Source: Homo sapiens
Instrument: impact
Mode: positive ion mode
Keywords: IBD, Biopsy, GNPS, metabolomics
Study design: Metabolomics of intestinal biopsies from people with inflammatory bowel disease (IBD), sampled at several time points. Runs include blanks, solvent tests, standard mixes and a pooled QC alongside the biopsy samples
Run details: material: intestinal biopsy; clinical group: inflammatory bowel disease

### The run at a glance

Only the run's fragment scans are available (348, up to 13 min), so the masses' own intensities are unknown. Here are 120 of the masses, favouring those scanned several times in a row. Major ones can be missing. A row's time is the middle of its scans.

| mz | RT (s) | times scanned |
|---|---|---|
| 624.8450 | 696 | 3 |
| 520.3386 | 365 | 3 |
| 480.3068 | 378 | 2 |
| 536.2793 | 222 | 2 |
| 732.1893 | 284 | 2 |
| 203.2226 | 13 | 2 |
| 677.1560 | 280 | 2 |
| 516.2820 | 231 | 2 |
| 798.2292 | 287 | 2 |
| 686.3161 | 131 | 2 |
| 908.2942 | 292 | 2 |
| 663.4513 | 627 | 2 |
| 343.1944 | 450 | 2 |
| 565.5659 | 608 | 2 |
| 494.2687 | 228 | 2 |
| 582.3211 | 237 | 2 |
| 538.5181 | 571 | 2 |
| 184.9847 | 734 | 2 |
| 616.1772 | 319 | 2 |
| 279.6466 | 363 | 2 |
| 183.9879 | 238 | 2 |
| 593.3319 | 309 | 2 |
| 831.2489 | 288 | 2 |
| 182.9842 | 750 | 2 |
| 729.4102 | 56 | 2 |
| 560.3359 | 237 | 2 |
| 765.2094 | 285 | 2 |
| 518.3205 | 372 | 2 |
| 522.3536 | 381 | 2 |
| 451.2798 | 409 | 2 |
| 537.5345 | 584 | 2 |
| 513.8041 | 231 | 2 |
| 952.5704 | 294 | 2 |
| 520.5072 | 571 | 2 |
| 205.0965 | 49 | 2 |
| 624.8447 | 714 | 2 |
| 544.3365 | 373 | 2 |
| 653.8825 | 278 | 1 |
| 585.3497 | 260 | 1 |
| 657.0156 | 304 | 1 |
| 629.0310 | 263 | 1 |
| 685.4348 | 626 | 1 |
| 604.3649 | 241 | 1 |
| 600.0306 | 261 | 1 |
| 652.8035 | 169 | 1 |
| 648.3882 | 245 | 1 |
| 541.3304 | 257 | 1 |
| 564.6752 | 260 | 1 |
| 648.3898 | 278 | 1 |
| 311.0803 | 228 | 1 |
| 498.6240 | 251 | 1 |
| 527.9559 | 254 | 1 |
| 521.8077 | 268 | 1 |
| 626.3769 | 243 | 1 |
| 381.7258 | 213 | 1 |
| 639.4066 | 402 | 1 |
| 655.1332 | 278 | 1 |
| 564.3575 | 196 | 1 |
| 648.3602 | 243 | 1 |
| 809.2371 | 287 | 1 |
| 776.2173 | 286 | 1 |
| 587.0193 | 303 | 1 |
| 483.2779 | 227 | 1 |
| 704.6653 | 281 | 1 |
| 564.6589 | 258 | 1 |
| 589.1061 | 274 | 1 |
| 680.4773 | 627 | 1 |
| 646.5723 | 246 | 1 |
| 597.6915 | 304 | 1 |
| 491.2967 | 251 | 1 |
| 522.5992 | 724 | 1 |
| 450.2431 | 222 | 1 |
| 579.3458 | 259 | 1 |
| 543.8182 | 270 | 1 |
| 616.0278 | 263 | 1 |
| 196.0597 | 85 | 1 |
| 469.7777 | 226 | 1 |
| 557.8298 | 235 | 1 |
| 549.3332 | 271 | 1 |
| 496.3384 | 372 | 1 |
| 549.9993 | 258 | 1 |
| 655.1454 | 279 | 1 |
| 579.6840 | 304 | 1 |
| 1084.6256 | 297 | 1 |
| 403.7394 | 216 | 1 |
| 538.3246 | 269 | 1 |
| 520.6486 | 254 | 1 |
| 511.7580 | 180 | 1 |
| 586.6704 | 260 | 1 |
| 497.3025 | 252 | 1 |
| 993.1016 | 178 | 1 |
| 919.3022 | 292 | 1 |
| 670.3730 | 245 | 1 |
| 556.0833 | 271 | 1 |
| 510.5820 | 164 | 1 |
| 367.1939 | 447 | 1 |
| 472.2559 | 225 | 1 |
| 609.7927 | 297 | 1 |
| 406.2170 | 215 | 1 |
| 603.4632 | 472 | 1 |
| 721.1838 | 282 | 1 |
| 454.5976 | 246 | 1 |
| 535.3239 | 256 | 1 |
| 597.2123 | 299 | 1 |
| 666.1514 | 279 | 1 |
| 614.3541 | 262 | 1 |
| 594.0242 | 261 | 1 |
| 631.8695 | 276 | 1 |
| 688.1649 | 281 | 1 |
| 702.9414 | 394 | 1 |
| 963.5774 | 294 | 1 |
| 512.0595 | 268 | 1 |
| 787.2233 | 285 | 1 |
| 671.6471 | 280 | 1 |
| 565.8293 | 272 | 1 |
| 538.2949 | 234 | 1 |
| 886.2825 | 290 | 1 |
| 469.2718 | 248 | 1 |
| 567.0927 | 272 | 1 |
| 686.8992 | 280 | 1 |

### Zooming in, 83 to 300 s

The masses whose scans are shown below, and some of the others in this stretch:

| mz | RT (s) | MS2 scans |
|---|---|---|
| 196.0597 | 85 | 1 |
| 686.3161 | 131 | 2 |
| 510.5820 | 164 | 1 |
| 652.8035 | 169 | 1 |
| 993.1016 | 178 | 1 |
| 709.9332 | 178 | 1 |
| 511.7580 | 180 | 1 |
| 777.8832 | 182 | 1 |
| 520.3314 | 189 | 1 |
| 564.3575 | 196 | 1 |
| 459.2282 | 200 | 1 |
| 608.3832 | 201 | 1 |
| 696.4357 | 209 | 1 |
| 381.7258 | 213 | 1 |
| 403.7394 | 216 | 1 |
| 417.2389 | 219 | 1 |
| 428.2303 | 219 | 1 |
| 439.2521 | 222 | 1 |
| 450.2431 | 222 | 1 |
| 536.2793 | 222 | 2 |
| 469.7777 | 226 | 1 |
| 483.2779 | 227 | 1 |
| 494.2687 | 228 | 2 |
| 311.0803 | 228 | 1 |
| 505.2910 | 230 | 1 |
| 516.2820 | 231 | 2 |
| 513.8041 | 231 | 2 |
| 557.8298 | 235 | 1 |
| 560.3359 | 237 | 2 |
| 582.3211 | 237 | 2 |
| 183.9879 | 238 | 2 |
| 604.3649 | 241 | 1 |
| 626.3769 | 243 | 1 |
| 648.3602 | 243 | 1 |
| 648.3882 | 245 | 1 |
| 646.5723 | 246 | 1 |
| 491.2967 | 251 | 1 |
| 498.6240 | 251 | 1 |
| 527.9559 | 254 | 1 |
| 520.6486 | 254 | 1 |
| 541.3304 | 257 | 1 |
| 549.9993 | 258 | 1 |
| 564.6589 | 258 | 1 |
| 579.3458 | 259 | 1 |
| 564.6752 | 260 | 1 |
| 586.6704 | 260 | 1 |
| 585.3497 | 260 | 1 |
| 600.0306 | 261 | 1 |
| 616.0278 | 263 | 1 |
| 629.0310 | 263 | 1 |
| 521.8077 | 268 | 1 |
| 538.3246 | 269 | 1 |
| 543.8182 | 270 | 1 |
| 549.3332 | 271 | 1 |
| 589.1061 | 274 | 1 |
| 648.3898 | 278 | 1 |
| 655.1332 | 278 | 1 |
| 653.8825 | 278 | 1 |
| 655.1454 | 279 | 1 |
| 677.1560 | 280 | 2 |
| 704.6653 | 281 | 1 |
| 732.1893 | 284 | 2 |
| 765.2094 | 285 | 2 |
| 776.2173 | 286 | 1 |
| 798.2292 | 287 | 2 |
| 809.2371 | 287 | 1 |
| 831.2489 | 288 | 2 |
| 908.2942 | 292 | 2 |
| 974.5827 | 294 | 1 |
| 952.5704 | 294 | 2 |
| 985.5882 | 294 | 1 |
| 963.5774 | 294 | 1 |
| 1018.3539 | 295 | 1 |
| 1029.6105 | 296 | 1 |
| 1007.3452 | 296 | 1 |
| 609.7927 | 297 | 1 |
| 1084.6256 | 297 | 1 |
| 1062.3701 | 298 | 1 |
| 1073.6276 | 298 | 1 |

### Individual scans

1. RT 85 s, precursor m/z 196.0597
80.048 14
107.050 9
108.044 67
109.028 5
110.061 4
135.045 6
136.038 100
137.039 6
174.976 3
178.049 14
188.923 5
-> Likely N-Acetyl Mesalazine, CC(=O)Nc1ccc(O)c(C(=O)O)c1 (C9H9NO4, [M+H]+). Class: Benzene and substituted derivatives.
Possible structures for C9H9NO4 [M+H]+ (probability): 0.85 N-Acetyl Mesalazine, CC(=O)Nc1ccc(O)c(C(=O)O)c1; 0.15 not listed
Peak assignments: 80.048 C5H6N+ (loss of C4H4O4); 107.050 C7H7O+ (loss of C2H3NO3); 108.044 C6H6NO+ (loss of C3H4O3); 109.028 C6H5O2+ (loss of C3H5NO2); 136.038 C7H6NO2+ (loss of C2H4O2); 178.049 C9H8NO3+ (loss of H2O)

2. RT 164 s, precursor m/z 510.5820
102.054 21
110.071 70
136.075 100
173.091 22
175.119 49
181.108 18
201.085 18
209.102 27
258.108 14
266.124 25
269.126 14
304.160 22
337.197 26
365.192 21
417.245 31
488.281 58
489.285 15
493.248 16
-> Low-mass fragments fit 173.091 C7H13N2O3+, 136.075 C8H10NO+, 102.054 C4H8NO2+. Commonly read as 136.075 (tyrosine immonium), though other structures fit. No confident formula. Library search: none.

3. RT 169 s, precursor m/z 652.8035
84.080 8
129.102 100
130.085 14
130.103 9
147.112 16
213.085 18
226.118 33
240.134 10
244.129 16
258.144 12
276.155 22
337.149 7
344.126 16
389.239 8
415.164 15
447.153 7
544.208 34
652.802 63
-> Low-mass fragments fit 147.112 C6H15N2O2+, 129.102 C6H13N2O+, 84.080 C5H10N+. No confident formula. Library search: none.

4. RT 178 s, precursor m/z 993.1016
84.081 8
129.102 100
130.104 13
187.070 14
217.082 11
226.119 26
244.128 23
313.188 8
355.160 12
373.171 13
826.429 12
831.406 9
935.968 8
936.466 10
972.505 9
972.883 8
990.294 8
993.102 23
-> Low-mass fragments fit 129.102 C6H13N2O+, 84.081 C5H10N+. No confident formula. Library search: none.

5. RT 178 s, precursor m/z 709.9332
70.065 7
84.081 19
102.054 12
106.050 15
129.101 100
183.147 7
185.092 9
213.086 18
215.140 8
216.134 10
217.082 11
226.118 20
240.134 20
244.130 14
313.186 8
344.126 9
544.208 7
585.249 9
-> Low-mass fragments fit 106.050 C3H8NO3+, 102.054 C4H8NO2+, 84.081 C5H10N+, 70.065 C4H8N+. Commonly read as 84.081 (lysine or pipecolate immonium), though other structures fit. No confident formula. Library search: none.

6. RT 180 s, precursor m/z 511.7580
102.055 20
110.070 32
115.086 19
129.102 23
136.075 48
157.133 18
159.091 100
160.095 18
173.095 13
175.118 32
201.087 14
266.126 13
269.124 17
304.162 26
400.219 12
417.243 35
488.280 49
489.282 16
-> Low-mass fragments fit 159.091 C10H11N2+, 157.133 C8H17N2O+, 136.075 C8H10NO+, 129.102 C6H13N2O+, 115.086 C5H11N2O+, 110.070 C5H8N3+, 102.055 C4H8NO2+. Commonly read as 159.091 (tryptophan immonium), 136.075 (tyrosine immonium), 110.070 (histidine immonium), though other structures fit. No confident formula. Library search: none.

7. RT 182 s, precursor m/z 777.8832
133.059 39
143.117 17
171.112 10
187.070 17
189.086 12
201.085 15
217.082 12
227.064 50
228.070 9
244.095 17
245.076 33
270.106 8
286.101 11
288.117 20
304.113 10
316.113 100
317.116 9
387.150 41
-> Low-mass fragments fit 171.112 C8H15N2O2+, 143.117 C7H15N2O+. No confident formula. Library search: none.

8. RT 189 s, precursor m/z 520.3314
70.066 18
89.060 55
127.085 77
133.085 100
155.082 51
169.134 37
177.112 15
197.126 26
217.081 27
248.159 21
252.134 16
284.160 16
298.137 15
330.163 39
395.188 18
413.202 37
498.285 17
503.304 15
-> Ion formula probably C22H50NO12+. The call may need more than this one scan.

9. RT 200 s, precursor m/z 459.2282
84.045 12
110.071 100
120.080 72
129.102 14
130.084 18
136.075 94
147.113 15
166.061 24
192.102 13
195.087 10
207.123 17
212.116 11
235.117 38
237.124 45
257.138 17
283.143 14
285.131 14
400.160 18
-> Low-mass fragments fit 147.113 C6H15N2O2+, 129.102 C6H13N2O+, 120.080 C8H10N+, 110.071 C5H8N3+. Commonly read as 120.080 (phenylalanine immonium), 110.071 (histidine immonium), though other structures fit. No confident formula. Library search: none.

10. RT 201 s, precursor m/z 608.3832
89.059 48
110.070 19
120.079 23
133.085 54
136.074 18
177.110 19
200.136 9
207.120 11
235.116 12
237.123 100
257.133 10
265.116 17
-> Ion formula probably C26H58NO14+. This scan alone may not settle the call.

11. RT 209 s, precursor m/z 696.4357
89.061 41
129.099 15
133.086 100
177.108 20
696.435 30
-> Likely HO-PEG15-OH, OCCOCCOCCOCCOCCOCCOCCOCCOCCOCCOCCOCCOCCOCCOCCO (C30H62O16, [M+NH4]+). Class: Organooxygen compounds.
Possible structures for C30H62O16 [M+NH4]+ (probability): 0.89 HO-PEG15-OH, OCCOCCOCCOCCOCCOCCOCCOCCOCCOCCOCCOCCOCCOCCOCCO; 0.11 not listed

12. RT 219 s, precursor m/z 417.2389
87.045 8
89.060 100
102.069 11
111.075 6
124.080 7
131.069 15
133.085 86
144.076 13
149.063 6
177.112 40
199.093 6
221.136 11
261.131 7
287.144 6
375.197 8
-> Likely magnesium adduct ion: MgC13H37N4O9+.

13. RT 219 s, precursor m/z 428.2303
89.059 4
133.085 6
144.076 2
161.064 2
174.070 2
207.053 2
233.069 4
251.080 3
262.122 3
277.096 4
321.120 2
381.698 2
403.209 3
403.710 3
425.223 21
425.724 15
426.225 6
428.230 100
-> Low-mass fragments fit 89.059 C4H9O2+. Commonly read as 89.059 (polyethylene glycol unit), though other structures fit. No confident formula. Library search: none.

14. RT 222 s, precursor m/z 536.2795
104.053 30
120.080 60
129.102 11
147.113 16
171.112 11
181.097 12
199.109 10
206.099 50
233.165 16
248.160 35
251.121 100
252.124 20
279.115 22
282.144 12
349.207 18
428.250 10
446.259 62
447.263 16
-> Low-mass fragments fit 147.113 C6H15N2O2+, 129.102 C6H13N2O+, 120.080 C8H10N+. Commonly read as 120.080 (phenylalanine immonium), though other structures fit. No confident formula. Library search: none.

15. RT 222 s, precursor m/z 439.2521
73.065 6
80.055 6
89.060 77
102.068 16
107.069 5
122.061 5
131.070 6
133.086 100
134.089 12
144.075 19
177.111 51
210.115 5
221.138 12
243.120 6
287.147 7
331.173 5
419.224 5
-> Low-mass fragments fit 89.060 C4H9O2+. Commonly read as 89.060 (polyethylene glycol unit), though other structures fit. No confident formula. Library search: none.

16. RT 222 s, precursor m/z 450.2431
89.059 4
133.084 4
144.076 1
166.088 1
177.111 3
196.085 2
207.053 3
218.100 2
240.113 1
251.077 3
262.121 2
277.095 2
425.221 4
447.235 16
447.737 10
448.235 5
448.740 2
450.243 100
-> Low-mass fragments fit 89.059 C4H9O2+. Commonly read as 89.059 (polyethylene glycol unit), though other structures fit. No confident formula. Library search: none.

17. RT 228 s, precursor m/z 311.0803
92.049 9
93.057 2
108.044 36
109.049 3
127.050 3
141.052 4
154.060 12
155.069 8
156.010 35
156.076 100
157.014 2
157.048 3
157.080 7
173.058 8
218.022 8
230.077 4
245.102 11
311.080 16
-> Likely Sulfadimethoxine, COc1cc(NS(=O)(=O)c2ccc(N)cc2)nc(OC)n1 (C12H14N4O4S, [M+H]+). Class: Benzene and substituted derivatives.
Possible structures for C12H14N4O4S [M+H]+ (probability): 0.79 Sulfadimethoxine, COc1cc(NS(=O)(=O)c2ccc(N)cc2)nc(OC)n1; 0.09 sulphamoprine, COc1cc(OC)nc(NS(=O)(=O)c2ccc(N)cc2)n1; 0.05 Sulfadoxine, COc1ncnc(NS(=O)(=O)c2ccc(N)cc2)c1OC; 0.07 not listed
Peak assignments: 92.049 C6H6N+ from *c1ccc(N)cc1; 108.044 C6H6NO+; 154.060 C6H8N3O2+ from *Nc1cc(OC)nc(OC)n1; 155.069 C8H11O3+ (loss of C4H4N4OS); 156.010 C6H6NO2S+ from *S(=O)(=O)c1ccc(N)cc1; 156.076 C6H10N3O2+ from *Nc1cc(OC)nc(OC)n1; 218.022 C6H8N3O4S+ from *S(=O)(=O)Nc1cc(OC)nc(OC)n1; 245.102 C12H13N4O2+ (loss of H2O2S); 311.080 C12H15N4O4S+ (precursor)

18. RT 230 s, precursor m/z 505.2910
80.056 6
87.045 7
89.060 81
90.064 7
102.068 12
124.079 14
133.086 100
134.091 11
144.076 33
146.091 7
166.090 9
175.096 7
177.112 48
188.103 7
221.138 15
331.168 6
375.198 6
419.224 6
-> Low-mass fragments fit 89.060 C4H9O2+. Commonly read as 89.060 (polyethylene glycol unit), though other structures fit. No confident formula. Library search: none.

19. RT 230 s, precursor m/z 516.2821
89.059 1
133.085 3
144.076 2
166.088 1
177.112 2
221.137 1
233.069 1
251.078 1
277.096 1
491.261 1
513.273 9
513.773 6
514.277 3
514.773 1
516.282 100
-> Low-mass fragments fit 89.059 C4H9O2+. No confident formula. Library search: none.

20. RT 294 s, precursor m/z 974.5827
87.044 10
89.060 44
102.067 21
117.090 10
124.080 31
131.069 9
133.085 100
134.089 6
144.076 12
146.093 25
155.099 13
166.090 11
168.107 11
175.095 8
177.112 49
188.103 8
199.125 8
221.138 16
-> Low-mass fragments fit 89.060 C4H9O2+, 87.044 C4H7O2+. Commonly read as 89.060 (polyethylene glycol unit), though other structures fit. No confident formula. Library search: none.

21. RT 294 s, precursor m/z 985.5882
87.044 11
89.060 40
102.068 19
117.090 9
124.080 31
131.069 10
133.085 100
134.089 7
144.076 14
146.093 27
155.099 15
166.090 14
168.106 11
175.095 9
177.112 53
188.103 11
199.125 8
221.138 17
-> Low-mass fragments fit 89.060 C4H9O2+, 87.044 C4H7O2+. Commonly read as 89.060 (polyethylene glycol unit), though other structures fit. No confident formula. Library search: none.

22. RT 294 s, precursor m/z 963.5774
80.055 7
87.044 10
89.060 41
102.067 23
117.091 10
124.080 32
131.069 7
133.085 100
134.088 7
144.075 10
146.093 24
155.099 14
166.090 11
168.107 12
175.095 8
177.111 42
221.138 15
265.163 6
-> Low-mass fragments fit 89.060 C4H9O2+, 87.044 C4H7O2+. Commonly read as 89.060 (polyethylene glycol unit), though other structures fit. No confident formula. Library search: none.

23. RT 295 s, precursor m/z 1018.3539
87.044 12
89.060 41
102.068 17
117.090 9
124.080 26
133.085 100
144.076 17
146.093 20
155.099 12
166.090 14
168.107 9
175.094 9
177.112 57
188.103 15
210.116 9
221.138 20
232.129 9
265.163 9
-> Low-mass fragments fit 89.060 C4H9O2+, 87.044 C4H7O2+. Commonly read as 89.060 (polyethylene glycol unit), though other structures fit. No confident formula. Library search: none.

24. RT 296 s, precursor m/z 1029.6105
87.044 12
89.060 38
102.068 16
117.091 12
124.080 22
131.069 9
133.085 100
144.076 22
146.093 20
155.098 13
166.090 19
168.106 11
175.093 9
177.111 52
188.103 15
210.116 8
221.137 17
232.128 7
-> Low-mass fragments fit 117.091 C6H13O2+, 89.060 C4H9O2+, 87.044 C4H7O2+. Commonly read as 89.060 (polyethylene glycol unit), though other structures fit. No confident formula. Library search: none.

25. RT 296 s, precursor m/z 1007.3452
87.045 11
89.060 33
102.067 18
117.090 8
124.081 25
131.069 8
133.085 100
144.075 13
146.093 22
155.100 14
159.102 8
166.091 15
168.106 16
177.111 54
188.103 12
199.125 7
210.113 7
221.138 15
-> Low-mass fragments fit 89.060 C4H9O2+. Commonly read as 89.060 (polyethylene glycol unit), though other structures fit. No confident formula. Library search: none.

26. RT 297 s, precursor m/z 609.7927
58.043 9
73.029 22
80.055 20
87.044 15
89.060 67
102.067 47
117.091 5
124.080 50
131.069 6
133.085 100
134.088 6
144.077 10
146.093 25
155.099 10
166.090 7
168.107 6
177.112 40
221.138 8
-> Low-mass fragments fit 117.091 C6H13O2+, 89.060 C4H9O2+, 87.044 C4H7O2+. Commonly read as 89.060 (polyethylene glycol unit), though other structures fit. No confident formula. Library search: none.

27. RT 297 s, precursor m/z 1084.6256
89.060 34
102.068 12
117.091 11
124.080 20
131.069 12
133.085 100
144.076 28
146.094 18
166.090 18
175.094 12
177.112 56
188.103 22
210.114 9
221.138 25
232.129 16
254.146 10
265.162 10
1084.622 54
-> No confident formula. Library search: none.

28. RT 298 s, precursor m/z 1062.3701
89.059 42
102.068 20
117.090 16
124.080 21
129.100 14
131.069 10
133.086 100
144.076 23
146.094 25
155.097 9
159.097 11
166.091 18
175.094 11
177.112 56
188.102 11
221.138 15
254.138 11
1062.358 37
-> Low-mass fragments fit 89.059 C4H9O2+. Commonly read as 89.059 (polyethylene glycol unit), though other structures fit. No confident formula. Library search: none.

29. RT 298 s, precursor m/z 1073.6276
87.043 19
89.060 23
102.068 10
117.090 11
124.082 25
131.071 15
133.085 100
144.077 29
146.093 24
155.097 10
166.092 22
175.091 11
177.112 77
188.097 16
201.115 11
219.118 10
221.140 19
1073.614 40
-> Ion C48H97O25+, likely [M+H]+ of C48H96O25; structure open.
Possible structures for C48H96O25 [M+H]+ (probability): 0.17 CC(=O)OCCOCCOCCOCCOCCOCCOCCOCCOCCOCCOCCOCCOCCOCCOCCOCCOCCOCCOCCOCCOCCOCCOCCO; 0.07 COC(=O)CCOCCOCCOCCOCCOCCOCCOCCOCCOCCOCCOCCOCCOCCOCCOCCOCCOCCOCCOCCOCCOCCOCCO (in silico); 0.76 not listed
Peak assignments: 89.060 C4H9O2+; 117.090 C6H13O2+; 1073.614 C48H97O25+ (precursor)

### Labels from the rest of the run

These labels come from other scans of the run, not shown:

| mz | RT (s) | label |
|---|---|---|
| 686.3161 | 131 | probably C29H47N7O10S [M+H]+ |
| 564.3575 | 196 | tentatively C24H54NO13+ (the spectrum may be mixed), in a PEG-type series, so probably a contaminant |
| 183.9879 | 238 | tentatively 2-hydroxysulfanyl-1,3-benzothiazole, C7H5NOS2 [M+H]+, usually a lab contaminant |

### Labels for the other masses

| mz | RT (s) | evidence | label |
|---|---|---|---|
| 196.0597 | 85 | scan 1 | likely N-Acetyl Mesalazine, C9H9NO4 [M+H]+ |
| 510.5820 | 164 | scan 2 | not assigned |
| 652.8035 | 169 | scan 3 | not assigned |
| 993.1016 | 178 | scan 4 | not assigned |
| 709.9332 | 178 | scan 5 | not assigned |
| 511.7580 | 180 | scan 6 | not assigned |
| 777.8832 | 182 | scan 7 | not assigned |
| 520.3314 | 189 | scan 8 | tentatively C22H50NO12+, in a PEG-type series, so probably a contaminant |
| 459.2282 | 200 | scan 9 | not assigned |
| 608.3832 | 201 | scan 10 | tentatively C26H58NO14+, in a PEG-type series, so probably a contaminant |
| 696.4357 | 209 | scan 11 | likely HO-PEG15-OH, C30H62O16 [M+NH4]+, usually a lab contaminant |
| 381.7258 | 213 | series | likely a PEG-type polymer or detergent, in a series with steps of C2H4O |
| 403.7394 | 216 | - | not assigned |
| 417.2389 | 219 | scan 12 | probably a magnesium adduct ion, in a PEG-type series, so probably a contaminant |
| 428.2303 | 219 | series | likely a PEG-type polymer or detergent, in a series with steps of C2H4O |
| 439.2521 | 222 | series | likely a PEG-type polymer or detergent, in a series with steps of C2H4O |
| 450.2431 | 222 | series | likely a PEG-type polymer or detergent, in a series with steps of C2H4O |
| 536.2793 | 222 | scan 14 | not assigned |
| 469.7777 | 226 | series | likely a PEG-type polymer or detergent, in a series with steps of C2H4O |
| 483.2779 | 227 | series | likely a PEG-type polymer or detergent, in a series with steps of C2H4O |
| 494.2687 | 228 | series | likely a PEG-type polymer or detergent, in a series with steps of C2H4O |
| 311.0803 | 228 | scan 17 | likely Sulfadimethoxine, C12H14N4O4S [M+H]+, often an added standard |
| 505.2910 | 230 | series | likely a PEG-type polymer or detergent, in a series with steps of C2H4O |
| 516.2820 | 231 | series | likely a PEG-type polymer or detergent, in a series with steps of C2H4O |
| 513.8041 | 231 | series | likely a PEG-type polymer or detergent, in a series with steps of C2H4O |
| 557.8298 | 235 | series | likely a PEG-type polymer or detergent, in a series with steps of C2H4O |
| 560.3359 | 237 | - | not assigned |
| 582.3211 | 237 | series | likely a PEG-type polymer or detergent, in a series with steps of C2H4O |
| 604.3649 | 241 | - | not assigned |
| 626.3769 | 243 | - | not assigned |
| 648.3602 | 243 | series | likely a PEG-type polymer or detergent, in a series with steps of C2H4O |
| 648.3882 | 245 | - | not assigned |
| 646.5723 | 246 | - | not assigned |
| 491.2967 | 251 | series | likely a PEG-type polymer or detergent, in a series with steps of C2H4O |
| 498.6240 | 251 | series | likely a PEG-type polymer or detergent, in a series with steps of C2H4O |
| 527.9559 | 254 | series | likely a PEG-type polymer or detergent, in a series with steps of C2H4O |
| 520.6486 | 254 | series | likely a PEG-type polymer or detergent, in a series with steps of C2H4O |
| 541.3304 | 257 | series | likely a PEG-type polymer or detergent, in a series with steps of C2H4O |
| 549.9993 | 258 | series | likely a PEG-type polymer or detergent, in a series with steps of C2H4O |
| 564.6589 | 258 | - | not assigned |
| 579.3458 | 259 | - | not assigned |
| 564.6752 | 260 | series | likely a PEG-type polymer or detergent, in a series with steps of C2H4O |
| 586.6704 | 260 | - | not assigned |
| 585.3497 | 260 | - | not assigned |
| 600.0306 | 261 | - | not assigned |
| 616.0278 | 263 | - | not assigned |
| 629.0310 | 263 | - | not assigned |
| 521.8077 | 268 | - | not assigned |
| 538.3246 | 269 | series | likely a PEG-type polymer or detergent, in a series with steps of C2H4O |
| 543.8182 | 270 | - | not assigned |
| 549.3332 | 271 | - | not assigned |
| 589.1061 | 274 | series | likely a PEG-type polymer or detergent, in a series with steps of C2H4O |
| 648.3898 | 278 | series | likely a PEG-type polymer or detergent, in a series with steps of C2H4O |
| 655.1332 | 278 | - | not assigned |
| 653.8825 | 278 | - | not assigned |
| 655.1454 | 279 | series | likely a PEG-type polymer or detergent, in a series with steps of C2H4O |
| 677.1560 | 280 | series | likely a PEG-type polymer or detergent, in a series with steps of C2H4O |
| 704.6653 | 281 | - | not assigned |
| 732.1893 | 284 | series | likely a PEG-type polymer or detergent, in a series with steps of C2H4O |
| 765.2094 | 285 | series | likely a PEG-type polymer or detergent, in a series with steps of C2H4O |
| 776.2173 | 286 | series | likely a PEG-type polymer or detergent, in a series with steps of C2H4O |
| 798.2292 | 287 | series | likely a PEG-type polymer or detergent, in a series with steps of C2H4O |
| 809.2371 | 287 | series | likely a PEG-type polymer or detergent, in a series with steps of C2H4O |
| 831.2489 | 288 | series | likely a PEG-type polymer or detergent, in a series with steps of C2H4O |
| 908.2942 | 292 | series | likely a PEG-type polymer or detergent, in a series with steps of C2H4O |
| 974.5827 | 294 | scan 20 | not assigned |
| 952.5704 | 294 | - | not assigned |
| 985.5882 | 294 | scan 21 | not assigned |
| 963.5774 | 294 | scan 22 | not assigned |
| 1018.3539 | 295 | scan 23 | not assigned |
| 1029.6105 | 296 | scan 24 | not assigned |
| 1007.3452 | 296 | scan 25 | not assigned |
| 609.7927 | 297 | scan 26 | not assigned |
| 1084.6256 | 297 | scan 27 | not assigned |
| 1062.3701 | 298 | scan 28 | not assigned |
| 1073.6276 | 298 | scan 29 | probably C48H96O25 [M+H]+ |